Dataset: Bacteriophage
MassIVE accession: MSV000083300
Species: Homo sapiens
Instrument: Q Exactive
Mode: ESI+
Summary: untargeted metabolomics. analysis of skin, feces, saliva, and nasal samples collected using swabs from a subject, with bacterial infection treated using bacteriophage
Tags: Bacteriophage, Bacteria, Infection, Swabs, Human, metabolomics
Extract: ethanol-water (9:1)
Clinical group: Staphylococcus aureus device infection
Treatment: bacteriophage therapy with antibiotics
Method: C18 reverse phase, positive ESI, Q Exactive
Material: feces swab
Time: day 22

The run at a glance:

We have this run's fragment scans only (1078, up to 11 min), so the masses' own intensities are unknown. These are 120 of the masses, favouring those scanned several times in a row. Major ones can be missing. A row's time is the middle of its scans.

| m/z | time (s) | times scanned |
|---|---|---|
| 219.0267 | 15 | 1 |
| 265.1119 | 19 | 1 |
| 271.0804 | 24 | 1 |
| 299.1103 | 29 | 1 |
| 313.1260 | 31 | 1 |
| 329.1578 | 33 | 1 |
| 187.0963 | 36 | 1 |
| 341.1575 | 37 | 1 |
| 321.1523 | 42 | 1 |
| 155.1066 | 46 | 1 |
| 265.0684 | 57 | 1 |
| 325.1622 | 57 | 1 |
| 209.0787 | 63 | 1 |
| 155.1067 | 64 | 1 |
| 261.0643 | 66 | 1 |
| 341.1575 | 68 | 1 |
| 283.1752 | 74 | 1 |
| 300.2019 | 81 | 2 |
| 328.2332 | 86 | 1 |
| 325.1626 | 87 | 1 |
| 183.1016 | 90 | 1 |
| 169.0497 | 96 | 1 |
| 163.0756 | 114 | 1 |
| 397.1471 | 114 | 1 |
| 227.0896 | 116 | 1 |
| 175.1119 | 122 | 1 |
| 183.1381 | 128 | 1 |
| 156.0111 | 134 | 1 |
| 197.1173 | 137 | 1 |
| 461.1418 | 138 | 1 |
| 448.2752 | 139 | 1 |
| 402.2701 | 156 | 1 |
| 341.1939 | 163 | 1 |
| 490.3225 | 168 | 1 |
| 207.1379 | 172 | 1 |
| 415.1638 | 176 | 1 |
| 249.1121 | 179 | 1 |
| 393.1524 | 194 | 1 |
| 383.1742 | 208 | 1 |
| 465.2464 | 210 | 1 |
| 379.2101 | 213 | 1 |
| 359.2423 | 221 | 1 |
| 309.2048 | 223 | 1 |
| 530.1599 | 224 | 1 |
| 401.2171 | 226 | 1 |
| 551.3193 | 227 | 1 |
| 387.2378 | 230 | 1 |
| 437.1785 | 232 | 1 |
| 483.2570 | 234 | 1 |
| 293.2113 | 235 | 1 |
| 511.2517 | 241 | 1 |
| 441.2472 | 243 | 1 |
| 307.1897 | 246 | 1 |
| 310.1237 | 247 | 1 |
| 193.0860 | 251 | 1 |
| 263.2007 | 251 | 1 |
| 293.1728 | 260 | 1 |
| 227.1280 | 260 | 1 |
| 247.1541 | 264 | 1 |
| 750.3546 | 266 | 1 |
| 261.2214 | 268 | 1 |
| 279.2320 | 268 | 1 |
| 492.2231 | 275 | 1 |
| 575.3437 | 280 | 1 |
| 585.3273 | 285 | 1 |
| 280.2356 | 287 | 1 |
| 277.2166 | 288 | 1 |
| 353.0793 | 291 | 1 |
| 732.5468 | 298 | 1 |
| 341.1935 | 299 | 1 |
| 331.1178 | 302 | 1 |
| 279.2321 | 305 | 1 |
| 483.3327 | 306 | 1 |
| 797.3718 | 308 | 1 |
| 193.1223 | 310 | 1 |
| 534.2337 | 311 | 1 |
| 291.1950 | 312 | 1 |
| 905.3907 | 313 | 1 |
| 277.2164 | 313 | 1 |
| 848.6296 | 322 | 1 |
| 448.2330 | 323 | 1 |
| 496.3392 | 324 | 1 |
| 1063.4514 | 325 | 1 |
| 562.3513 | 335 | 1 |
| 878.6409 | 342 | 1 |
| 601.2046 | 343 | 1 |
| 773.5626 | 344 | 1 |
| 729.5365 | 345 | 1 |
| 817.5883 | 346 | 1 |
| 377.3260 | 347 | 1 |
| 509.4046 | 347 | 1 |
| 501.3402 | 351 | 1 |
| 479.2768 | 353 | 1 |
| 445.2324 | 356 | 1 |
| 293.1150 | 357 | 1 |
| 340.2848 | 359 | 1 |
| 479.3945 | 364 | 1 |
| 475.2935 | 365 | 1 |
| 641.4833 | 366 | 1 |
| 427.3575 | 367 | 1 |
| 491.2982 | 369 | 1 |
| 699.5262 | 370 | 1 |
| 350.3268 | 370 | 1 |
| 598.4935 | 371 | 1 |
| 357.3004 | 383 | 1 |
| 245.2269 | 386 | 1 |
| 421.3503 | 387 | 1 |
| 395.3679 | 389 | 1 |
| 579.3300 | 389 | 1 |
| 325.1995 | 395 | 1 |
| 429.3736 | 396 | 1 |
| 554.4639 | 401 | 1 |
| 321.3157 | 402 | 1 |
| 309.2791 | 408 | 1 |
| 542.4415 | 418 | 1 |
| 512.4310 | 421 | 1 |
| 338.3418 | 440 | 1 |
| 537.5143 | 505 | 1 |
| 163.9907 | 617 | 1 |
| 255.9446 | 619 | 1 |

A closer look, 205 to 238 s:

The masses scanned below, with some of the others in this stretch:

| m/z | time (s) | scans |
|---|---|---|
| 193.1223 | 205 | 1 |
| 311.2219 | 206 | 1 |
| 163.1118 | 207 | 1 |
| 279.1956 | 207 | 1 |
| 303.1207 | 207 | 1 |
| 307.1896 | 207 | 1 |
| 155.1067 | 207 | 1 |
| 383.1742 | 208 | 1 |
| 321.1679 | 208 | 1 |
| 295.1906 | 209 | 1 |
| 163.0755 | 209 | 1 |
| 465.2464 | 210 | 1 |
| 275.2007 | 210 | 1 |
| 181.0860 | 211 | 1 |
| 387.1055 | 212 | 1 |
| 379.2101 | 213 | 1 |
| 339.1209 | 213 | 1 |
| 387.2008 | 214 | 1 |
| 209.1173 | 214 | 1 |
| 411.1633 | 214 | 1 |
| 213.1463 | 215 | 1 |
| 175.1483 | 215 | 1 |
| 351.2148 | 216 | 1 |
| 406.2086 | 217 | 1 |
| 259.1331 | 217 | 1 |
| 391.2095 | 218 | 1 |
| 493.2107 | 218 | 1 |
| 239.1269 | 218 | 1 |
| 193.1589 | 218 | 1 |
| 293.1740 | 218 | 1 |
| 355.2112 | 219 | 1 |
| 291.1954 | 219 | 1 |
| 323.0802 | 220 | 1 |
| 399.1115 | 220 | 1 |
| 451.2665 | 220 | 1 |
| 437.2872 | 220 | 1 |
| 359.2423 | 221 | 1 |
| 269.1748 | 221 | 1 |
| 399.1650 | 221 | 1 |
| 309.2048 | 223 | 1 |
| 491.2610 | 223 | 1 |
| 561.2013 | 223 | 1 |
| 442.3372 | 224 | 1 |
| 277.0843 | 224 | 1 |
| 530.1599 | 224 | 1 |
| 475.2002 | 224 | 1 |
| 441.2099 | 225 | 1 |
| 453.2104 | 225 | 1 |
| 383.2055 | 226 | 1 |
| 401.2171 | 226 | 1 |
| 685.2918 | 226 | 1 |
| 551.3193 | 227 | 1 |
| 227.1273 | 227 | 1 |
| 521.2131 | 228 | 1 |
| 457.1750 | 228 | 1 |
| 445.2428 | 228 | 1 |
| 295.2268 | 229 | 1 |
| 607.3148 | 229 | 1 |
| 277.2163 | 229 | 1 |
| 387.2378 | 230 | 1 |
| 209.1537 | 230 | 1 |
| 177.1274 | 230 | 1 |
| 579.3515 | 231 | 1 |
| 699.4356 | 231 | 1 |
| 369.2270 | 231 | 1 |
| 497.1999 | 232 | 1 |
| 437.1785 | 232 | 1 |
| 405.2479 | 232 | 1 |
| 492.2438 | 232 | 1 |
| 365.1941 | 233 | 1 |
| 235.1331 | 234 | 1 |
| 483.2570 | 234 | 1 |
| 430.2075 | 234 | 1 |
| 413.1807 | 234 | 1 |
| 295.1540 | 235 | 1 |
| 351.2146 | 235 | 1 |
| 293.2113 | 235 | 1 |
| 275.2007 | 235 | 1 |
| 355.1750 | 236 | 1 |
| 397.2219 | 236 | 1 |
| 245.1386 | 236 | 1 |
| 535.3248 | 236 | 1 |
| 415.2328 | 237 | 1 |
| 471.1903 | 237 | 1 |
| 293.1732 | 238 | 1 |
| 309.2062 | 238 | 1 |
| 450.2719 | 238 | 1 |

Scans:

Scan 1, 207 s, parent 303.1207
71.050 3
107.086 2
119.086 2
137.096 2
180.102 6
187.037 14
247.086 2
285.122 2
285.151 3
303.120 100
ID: Ion formula probably C15H20NaO5+.
Peak formulas, by exact mass: m/z 71.050 C4H7O+ | m/z 107.086 C8H11+ | m/z 119.086 C9H11+ | m/z 137.096 C9H13O+ | m/z 187.037 C9H8NaO3+ | m/z 303.120 C15H20NaO5+ precursor

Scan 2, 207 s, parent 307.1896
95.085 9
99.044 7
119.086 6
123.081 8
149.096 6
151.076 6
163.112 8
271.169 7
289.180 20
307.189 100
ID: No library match. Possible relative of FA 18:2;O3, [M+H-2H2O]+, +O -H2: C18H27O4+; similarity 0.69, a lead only. Formula: undetermined. Precursor loses 2 H2O to 271.169. By mass alone: 163.112 C11H15O+, 151.076 C9H11O2+, 149.096 C10H13O+, 123.081 C8H11O+, 119.086 C9H11+, 99.044 C5H7O2+, 95.085 C7H11+.

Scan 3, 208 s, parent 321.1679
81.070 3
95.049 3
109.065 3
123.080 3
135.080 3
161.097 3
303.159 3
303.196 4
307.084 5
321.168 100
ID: Ion formula probably C16H26NaO5+. A better scan would help confirm this.
Peak formulas, by exact mass: m/z 81.070 C6H9+ | m/z 95.049 C6H7O+ | m/z 109.065 C7H9O+ | m/z 123.080 C8H11O+ | m/z 135.080 C9H11O+ | m/z 161.097 C11H13O+ | m/z 321.168 C16H26NaO5+ precursor

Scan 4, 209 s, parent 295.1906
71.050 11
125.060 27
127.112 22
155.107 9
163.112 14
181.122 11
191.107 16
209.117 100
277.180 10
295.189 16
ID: Composition C17H27O4+; not identified further.
Peak formulas, by exact mass: m/z 71.050 C4H7O+ | m/z 125.060 C7H9O2+ | m/z 127.112 C8H15O+ | m/z 155.107 C9H15O2+ | m/z 163.112 C11H15O+ | m/z 181.122 C11H17O2+ | m/z 191.107 C12H15O2+ | m/z 209.117 C12H17O3+ loss of C5H10O | m/z 277.180 C17H25O3+ loss of H2O | m/z 295.189 C17H27O4+ precursor

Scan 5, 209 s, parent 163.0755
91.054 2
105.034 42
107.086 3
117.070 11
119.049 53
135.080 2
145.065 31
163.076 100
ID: Composition C10H11O2+; not identified further.
Peak formulas, by exact mass: m/z 91.054 C7H7+ loss of C3H4O2 | m/z 105.034 C7H5O+ loss of C3H6O | m/z 107.086 C8H11+ loss of C2O2 | m/z 117.070 C9H9+ loss of CH2O2 | m/z 119.049 C8H7O+ loss of C2H4O | m/z 135.080 C9H11O+ loss of CO | m/z 145.065 C10H9O+ loss of H2O | m/z 163.076 C10H11O2+ precursor

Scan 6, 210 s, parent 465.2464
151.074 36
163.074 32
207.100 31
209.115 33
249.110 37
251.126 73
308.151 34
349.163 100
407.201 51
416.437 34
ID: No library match. Formula: undetermined.

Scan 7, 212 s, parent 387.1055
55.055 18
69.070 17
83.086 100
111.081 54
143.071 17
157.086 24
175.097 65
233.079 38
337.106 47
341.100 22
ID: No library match. Candidate ion formulas, none certain: C13H24O11P+, score 0.50; C18H20NaO8+, score 0.33; C15H24KO9+, score 0.13. Precursor loses CH2O2 to 341.100. By mass alone: 157.086 C8H13O3+, 143.071 C7H11O3+, 111.081 C7H11O+, 83.086 C6H11+, 69.070 C5H9+, 55.055 C4H7+.

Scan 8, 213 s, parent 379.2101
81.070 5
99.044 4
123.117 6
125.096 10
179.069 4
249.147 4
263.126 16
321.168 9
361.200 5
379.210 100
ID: Ion formula probably C19H32NaO6+. A better scan would help confirm this.
Peak formulas, by exact mass: m/z 81.070 C6H9+ | m/z 99.044 C5H7O2+ | m/z 123.117 C9H15+ | m/z 125.096 C8H13O+ | m/z 179.069 C8H12NaO3+ | m/z 249.147 C13H22NaO3+ | m/z 263.126 C13H20NaO4+ | m/z 321.168 C16H26NaO5+ loss of C3H6O | m/z 361.200 C19H30NaO5+ loss of H2O | m/z 379.210 C19H32NaO6+ precursor

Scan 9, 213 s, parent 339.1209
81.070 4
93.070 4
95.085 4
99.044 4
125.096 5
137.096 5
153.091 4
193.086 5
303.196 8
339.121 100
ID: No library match. Formula: undetermined. By mass alone: 153.091 C9H13O2+, 137.096 C9H13O+, 125.096 C8H13O+, 99.044 C5H7O2+, 95.085 C7H11+, 93.070 C7H9+, 81.070 C6H9+.

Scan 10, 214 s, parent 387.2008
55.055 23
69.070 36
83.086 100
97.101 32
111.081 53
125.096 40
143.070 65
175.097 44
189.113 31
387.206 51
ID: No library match. Candidate ion formulas, none certain: C19H31O8+, score 0.39. By mass alone: 143.070 C7H11O3+, 125.096 C8H13O+, 111.081 C7H11O+, 97.101 C7H13+, 83.086 C6H11+, 69.070 C5H9+.

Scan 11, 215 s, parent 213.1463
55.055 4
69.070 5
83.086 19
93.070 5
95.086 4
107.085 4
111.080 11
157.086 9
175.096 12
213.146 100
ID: Ion formula probably C10H22NaO3+.
Peak formulas, by exact mass: m/z 55.055 C4H7+ | m/z 69.070 C5H9+ | m/z 83.086 C6H11+ | m/z 93.070 C7H9+ | m/z 95.086 C7H11+ | m/z 107.085 C8H11+ | m/z 111.080 C7H11O+ | m/z 213.146 C10H22NaO3+ precursor

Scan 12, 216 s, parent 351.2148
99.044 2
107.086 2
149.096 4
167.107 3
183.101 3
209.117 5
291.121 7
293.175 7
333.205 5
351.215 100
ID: Ion formula probably C18H32NaO5+. This ion alone may not settle the call.
Peak formulas, by exact mass: m/z 99.044 C5H7O2+ | m/z 107.086 C8H11+ | m/z 149.096 C10H13O+ | m/z 167.107 C10H15O2+ | m/z 183.101 C10H15O3+ | m/z 209.117 C12H17O3+ | m/z 351.215 C18H32NaO5+ precursor

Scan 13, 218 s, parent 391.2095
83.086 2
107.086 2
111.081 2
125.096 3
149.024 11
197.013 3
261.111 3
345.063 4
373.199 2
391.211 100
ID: Ion formula probably C20H32NaO6+.
Peak formulas, by exact mass: m/z 83.086 C6H11+ | m/z 107.086 C8H11+ | m/z 111.081 C7H11O+ | m/z 125.096 C8H13O+ | m/z 149.024 C8H5O3+ | m/z 373.199 C20H30NaO5+ loss of H2O | m/z 391.211 C20H32NaO6+ precursor

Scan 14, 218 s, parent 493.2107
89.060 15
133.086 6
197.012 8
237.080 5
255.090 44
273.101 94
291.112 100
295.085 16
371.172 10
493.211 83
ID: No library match. Formula: undetermined. By mass alone: 133.086 C6H13O3+, 89.060 C4H9O2+. Possible markers: 89.060 (polyethylene glycol unit).

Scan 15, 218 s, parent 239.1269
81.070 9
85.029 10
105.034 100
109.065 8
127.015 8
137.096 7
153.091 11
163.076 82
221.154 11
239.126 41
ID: C13H19O4+; most likely C13H18O4 as [M+H]+. No structure assigned.
Peak formulas, by exact mass: m/z 81.070 C6H9+ | m/z 85.029 C4H5O2+ | m/z 105.034 C7H5O+ | m/z 109.065 C7H9O+ | m/z 137.096 C9H13O+ | m/z 153.091 C9H13O2+ loss of C4H6O2 | m/z 163.076 C10H11O2+ loss of C3H8O2 | m/z 239.126 C13H19O4+ precursor

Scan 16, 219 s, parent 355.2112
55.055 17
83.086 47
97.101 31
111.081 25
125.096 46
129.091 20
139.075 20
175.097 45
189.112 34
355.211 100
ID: Ion formula probably C19H31O6+.
Peak formulas, by exact mass: m/z 55.055 C4H7+ | m/z 83.086 C6H11+ | m/z 97.101 C7H13+ | m/z 111.081 C7H11O+ | m/z 125.096 C8H13O+ | m/z 129.091 C7H13O2+ | m/z 139.075 C8H11O2+ | m/z 175.097 C8H15O4+ | m/z 189.112 C9H17O4+ | m/z 355.211 C19H31O6+ precursor

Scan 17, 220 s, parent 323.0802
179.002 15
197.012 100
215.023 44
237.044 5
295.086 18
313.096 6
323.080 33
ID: Likely metal adduct ion.

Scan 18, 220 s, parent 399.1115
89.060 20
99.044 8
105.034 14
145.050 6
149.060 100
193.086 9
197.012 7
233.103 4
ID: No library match. Formula: undetermined. By mass alone: 145.050 C6H9O4+, 99.044 C5H7O2+, 89.060 C4H9O2+. Possible markers: 89.060 (polyethylene glycol unit).

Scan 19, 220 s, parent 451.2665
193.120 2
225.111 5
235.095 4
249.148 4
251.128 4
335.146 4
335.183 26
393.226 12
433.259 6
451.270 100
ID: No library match. Formula: undetermined.

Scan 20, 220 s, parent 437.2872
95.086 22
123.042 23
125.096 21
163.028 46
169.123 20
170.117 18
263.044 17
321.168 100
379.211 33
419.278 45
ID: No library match. Formula: undetermined. By mass alone: 169.123 C10H17O2+, 125.096 C8H13O+, 95.086 C7H11+.

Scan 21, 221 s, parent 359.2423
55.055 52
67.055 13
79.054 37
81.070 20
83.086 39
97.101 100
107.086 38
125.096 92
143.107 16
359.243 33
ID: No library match. Formula: undetermined. By mass alone: 143.107 C8H15O2+, 125.096 C8H13O+, 107.086 C8H11+, 97.101 C7H13+, 83.086 C6H11+, 81.070 C6H9+, 79.054 C6H7+, 67.055 C5H7+.

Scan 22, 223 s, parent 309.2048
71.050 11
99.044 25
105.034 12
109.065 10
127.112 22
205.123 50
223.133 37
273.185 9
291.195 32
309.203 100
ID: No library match. Formula: undetermined. Precursor loses H2O to 291.195. By mass alone: 127.112 C8H15O+, 109.065 C7H9O+, 99.044 C5H7O2+, 71.050 C4H7O+.

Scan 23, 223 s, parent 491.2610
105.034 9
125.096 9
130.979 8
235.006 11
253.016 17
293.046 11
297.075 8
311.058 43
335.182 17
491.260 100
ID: Ion formula probably C25H40NaO8+. A better scan would help confirm this.

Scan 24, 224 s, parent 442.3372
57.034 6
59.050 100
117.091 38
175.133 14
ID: [M+NH4]+ of C21H44O8, probably PPG (7), CC(O)COC(C)COC(C)COC(C)COC(C)COC(C)COC(C)CO. Likely class: Organooxygen compounds.
Peak formulas, by exact mass: m/z 57.034 C3H5O+ | m/z 59.050 C3H7O+ | m/z 117.091 C6H13O2+ | m/z 175.133 C9H19O3+
Structure candidates for C21H44O8 [M+NH4]+, most likely first: 86% PPG (7), CC(O)COC(C)COC(C)COC(C)COC(C)COC(C)COC(C)CO | 3% CC(O)COCC(C)OCC(C)OCC(C)OCC(C)OCC(C)OCC(C)O | 11% something else

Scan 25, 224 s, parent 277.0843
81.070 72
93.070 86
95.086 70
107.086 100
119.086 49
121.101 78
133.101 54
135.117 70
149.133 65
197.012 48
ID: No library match. Candidate ion formulas, none certain: C11H18O6P+, score 0.16. By mass alone: 135.117 C10H15+, 133.101 C10H13+, 121.101 C9H13+, 119.086 C9H11+, 107.086 C8H11+, 95.086 C7H11+, 93.070 C7H9+, 81.070 C6H9+.

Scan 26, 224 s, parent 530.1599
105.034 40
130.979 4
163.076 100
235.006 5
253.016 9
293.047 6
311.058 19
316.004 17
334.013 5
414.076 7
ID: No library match. Candidate ion formulas, none certain: C25H28N3O8S+, score 0.36.

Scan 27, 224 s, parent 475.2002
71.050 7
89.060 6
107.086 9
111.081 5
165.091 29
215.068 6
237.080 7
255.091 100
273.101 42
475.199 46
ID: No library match. Candidate ion formulas, none certain: C22H35O9S+, score 0.34. By mass alone: 165.091 C10H13O2+, 111.081 C7H11O+, 107.086 C8H11+, 89.060 C4H9O2+, 71.050 C4H7O+.

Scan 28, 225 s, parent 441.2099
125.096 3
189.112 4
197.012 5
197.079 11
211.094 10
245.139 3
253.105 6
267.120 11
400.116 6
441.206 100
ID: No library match. Formula: undetermined. By mass alone: 125.096 C8H13O+.

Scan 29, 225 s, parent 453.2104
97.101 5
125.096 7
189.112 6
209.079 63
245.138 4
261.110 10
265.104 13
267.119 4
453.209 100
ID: C21H34NaO9+; most likely C21H34O9 as [M+Na]+. No structure assigned.
Peak formulas, by exact mass: m/z 97.101 C7H13+ | m/z 125.096 C8H13O+ | m/z 189.112 C9H17O4+ | m/z 209.079 C9H14NaO4+ | m/z 245.138 C12H21O5+ | m/z 261.110 C13H18NaO4+ | m/z 265.104 C12H18NaO5+ | m/z 453.209 C21H34NaO9+ precursor

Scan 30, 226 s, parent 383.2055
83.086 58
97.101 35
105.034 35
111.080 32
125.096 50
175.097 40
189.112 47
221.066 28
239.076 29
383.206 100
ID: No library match. Candidate ion formulas, none certain: C20H31O7+, score 0.75. Under C20H31O7+: assigned ions: 221.066 C8H13O7+, 189.112 C9H17O4+, 175.097 C8H15O4+, 125.096 C8H13O+, 111.080 C7H11O+, 105.034 C7H5O+, 97.101 C7H13+, 83.086 C6H11+.

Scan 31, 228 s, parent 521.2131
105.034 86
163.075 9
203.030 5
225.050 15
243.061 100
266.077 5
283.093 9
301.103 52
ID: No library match. Candidate ion formulas, none certain: C25H33N2O10+, score 0.57. Under C25H33N2O10+: fragment formulas: 301.103 C12H17N2O7+, 283.093 C12H15N2O6+, 243.061 C9H11N2O6+, 225.050 C9H9N2O5+, 203.030 C6H7N2O6+, 163.075 C10H11O2+, 105.034 C7H5O+.

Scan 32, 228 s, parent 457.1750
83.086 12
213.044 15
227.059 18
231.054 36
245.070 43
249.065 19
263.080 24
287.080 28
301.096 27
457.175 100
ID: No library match. Candidate ion formulas, none certain: C19H29N4O7S+, score 0.09. By mass alone: 83.086 C6H11+.

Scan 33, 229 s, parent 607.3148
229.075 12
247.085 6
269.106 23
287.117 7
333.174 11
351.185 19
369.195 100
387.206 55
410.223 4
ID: Ion formula probably C33H43N4O7+. A better scan would help confirm this.

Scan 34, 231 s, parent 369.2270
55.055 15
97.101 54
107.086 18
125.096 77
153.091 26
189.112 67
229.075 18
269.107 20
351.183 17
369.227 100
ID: C20H33O6+; most likely C20H32O6 as [M+H]+. No structure assigned. This ion alone may not settle the call.
Peak formulas, by exact mass: m/z 55.055 C4H7+ | m/z 97.101 C7H13+ | m/z 107.086 C8H11+ | m/z 125.096 C8H13O+ | m/z 153.091 C9H13O2+ | m/z 189.112 C9H17O4+ | m/z 369.227 C20H33O6+ precursor

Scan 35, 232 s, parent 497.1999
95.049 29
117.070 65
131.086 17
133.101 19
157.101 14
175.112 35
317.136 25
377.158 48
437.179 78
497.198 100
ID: C22H34NaO11+; most likely C22H34O11 as [M+Na]+. No structure assigned.
Peak formulas, by exact mass: m/z 95.049 C6H7O+ | m/z 117.070 C9H9+ | m/z 131.086 C10H11+ | m/z 133.101 C10H13+ | m/z 157.101 C12H13+ | m/z 175.112 C12H15O+ | m/z 317.136 C16H22NaO5+ | m/z 377.158 C18H26NaO7+ | m/z 437.179 C20H30NaO9+ loss of C2H4O2 | m/z 497.198 C22H34NaO11+ precursor

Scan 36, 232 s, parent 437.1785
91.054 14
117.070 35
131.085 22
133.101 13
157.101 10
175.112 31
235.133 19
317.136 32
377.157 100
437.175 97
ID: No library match. Candidate ion formulas, none certain: C20H30NaO9+, score 0.42. Precursor loses C2H4O2 to 377.157. By mass alone: 157.101 C12H13+, 133.101 C10H13+, 131.085 C10H11+, 117.070 C9H9+, 91.054 C7H7+.

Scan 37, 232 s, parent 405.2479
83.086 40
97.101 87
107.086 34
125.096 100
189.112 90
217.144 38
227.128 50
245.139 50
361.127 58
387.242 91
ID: Ion formula probably C20H37O8+.
Peak formulas, by exact mass: m/z 83.086 C6H11+ | m/z 97.101 C7H13+ | m/z 107.086 C8H11+ | m/z 125.096 C8H13O+ | m/z 189.112 C9H17O4+ | m/z 217.144 C11H21O4+ | m/z 227.128 C12H19O4+ | m/z 245.139 C12H21O5+

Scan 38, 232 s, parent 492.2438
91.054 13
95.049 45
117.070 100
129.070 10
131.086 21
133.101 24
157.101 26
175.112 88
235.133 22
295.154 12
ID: Elutes with scan 35, and together they fit one molecule, C22H34O11, as [M+Na]+ there and [M+NH4]+ here. That would make the ion C22H38NO11+.
Peak formulas, by exact mass: m/z 91.054 C7H7+ | m/z 95.049 C6H7O+ | m/z 117.070 C9H9+ | m/z 129.070 C10H9+ | m/z 131.086 C10H11+ | m/z 133.101 C10H13+ | m/z 157.101 C12H13+ | m/z 175.112 C12H15O+ | m/z 235.133 C14H19O3+ | m/z 295.154 C16H23O5+

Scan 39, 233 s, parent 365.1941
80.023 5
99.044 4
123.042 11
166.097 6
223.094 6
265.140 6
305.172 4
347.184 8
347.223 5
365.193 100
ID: C18H30NaO6+; most likely C18H30O6 as [M+Na]+. No structure assigned. A better scan would help confirm this.
Peak formulas, by exact mass: m/z 99.044 C5H7O2+ | m/z 123.042 C5H8NaO2+ | m/z 223.094 C10H16NaO4+ | m/z 265.140 C13H22NaO4+ | m/z 305.172 C16H26NaO4+ loss of C2H4O2 | m/z 347.184 C18H28NaO5+ loss of H2O | m/z 365.193 C18H30NaO6+ precursor

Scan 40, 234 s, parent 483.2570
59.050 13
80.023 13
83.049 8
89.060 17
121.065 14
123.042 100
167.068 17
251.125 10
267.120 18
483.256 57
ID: Ion formula probably C23H40NaO9+. This ion alone may not settle the call.
Peak formulas, by exact mass: m/z 59.050 C3H7O+ | m/z 83.049 C5H7O+ | m/z 89.060 C4H9O2+ | m/z 121.065 C8H9O+ | m/z 123.042 C5H8NaO2+ | m/z 167.068 C7H12NaO3+ | m/z 251.125 C12H20NaO4+ | m/z 267.120 C12H20NaO5+ | m/z 483.256 C23H40NaO9+ precursor

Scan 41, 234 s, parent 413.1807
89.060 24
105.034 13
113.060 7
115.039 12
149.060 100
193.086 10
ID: C20H29O9+; most likely C20H28O9 as [M+H]+. No structure assigned. Likely class: Benzene and substituted derivatives.
Peak formulas, by exact mass: m/z 89.060 C4H9O2+ | m/z 105.034 C7H5O+ | m/z 113.060 C6H9O2+ | m/z 115.039 C5H7O3+ | m/z 149.060 C9H9O2+ | m/z 193.086 C11H13O3+

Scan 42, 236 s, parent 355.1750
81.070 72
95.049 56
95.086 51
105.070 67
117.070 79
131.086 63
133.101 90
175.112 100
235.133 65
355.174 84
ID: C18H27O7+; most likely C18H26O7 as [M+H]+. No structure assigned. A better scan would help confirm this.
Peak formulas, by exact mass: m/z 81.070 C6H9+ | m/z 95.049 C6H7O+ | m/z 95.086 C7H11+ | m/z 105.070 C8H9+ | m/z 117.070 C9H9+ | m/z 131.086 C10H11+ | m/z 133.101 C10H13+ | m/z 175.112 C12H15O+ | m/z 235.133 C14H19O3+ | m/z 355.174 C18H27O7+ precursor

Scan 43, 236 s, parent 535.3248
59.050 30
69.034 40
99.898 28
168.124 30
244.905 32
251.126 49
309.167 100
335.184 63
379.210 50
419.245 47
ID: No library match. Candidate ion formulas, none certain: C28H48NaO8+, score 0.24. By mass alone: 69.034 C4H5O+.

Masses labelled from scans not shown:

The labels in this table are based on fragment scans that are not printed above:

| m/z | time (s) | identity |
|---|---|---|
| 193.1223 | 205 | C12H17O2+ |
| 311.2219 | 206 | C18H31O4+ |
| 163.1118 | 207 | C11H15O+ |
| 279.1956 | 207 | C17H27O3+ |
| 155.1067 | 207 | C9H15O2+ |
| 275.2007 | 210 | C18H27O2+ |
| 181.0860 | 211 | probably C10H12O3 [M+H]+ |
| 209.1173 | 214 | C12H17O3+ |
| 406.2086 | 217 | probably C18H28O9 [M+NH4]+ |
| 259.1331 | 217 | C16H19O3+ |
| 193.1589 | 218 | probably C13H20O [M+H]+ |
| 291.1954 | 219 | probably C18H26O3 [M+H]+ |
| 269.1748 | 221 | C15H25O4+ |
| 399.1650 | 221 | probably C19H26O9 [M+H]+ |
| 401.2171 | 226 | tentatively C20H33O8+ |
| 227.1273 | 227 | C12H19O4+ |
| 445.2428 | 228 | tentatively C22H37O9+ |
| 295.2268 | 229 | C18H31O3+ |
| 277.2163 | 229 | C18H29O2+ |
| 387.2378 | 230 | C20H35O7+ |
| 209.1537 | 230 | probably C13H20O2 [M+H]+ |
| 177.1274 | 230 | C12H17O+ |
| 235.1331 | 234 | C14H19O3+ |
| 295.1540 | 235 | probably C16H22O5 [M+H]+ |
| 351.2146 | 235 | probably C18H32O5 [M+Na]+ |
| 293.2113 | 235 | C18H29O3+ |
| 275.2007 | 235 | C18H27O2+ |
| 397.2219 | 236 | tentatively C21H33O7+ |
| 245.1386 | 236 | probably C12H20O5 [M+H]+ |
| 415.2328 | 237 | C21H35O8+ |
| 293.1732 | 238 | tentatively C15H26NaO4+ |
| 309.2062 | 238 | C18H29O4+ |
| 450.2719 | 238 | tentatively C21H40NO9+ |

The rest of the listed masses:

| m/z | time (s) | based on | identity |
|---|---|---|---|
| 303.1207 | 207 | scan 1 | tentatively C15H20NaO5+ |
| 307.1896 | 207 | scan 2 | unassigned |
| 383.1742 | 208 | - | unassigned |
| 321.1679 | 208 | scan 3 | tentatively C16H26NaO5+ |
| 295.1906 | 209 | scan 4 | C17H27O4+ |
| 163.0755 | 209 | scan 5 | C10H11O2+ |
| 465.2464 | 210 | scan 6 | unassigned |
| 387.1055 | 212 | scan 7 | unassigned |
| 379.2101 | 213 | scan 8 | tentatively C19H32NaO6+ |
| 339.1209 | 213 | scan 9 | unassigned |
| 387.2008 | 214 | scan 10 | unassigned |
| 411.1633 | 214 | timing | probably [M+Na]+ of the molecule that gives 406.2086 (C18H28O9) |
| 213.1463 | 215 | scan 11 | tentatively C10H22NaO3+ |
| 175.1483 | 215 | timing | probably [M+H-H2O]+ of the molecule that gives 193.1589 (C13H20O) |
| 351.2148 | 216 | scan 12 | tentatively C18H32NaO5+ |
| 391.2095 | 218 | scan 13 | tentatively C20H32NaO6+ |
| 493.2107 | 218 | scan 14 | unassigned |
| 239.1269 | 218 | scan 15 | probably C13H18O4 [M+H]+ |
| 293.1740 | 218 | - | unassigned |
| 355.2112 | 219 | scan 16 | tentatively C19H31O6+ |
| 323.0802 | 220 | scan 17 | probably a metal adduct ion |
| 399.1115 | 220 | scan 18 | unassigned |
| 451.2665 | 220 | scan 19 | unassigned |
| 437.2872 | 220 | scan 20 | unassigned |
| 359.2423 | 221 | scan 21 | unassigned |
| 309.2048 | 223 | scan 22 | unassigned |
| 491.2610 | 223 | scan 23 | tentatively C25H40NaO8+ |
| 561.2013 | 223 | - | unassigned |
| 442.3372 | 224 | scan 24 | likely PPG (7), C21H44O8 [M+NH4]+, usually a lab contaminant |
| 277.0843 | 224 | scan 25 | unassigned |
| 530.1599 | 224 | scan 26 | unassigned |
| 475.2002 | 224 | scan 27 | unassigned |
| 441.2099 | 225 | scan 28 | unassigned |
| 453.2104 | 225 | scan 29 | probably C21H34O9 [M+Na]+ |
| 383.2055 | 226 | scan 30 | unassigned |
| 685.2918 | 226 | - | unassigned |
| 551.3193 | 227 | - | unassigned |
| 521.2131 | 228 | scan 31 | unassigned |
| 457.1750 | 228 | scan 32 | unassigned |
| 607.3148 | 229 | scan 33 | tentatively C33H43N4O7+ |
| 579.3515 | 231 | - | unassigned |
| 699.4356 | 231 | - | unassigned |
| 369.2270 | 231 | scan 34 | probably C20H32O6 [M+H]+ |
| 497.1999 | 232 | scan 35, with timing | probably [M+Na]+ of the molecule that gives 492.2438 (C22H34O11) |
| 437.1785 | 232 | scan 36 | unassigned |
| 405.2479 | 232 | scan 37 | tentatively C20H37O8+ |
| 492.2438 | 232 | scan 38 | probably C22H34O11 [M+NH4]+ |
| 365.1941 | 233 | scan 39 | probably C18H30O6 [M+Na]+ |
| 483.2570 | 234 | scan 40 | tentatively C23H40NaO9+ |
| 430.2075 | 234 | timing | probably [M+NH4]+ of the molecule that gives 413.1807 (C20H28O9) |
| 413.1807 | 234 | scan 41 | probably C20H28O9 [M+H]+ |
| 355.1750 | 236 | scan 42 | probably C18H26O7 [M+H]+ |
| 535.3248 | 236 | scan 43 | unassigned |
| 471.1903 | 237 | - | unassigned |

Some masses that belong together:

- At 217 s, 2 masses probably come from one molecule, C18H28O9: 406.2086 [M+NH4]+ and 411.1633 [M+Na]+.
- At 218 s, 2 masses probably come from one molecule, C13H20O: 193.1589 [M+H]+ and 175.1483 [M+H-H2O]+.
- At 232 s, 2 masses probably come from one molecule, C22H34O11: 492.2438 [M+NH4]+ and 497.1999 [M+Na]+.
- At 234 s, 2 masses probably come from one molecule, C20H28O9: 413.1807 [M+H]+ and 430.2075 [M+NH4]+.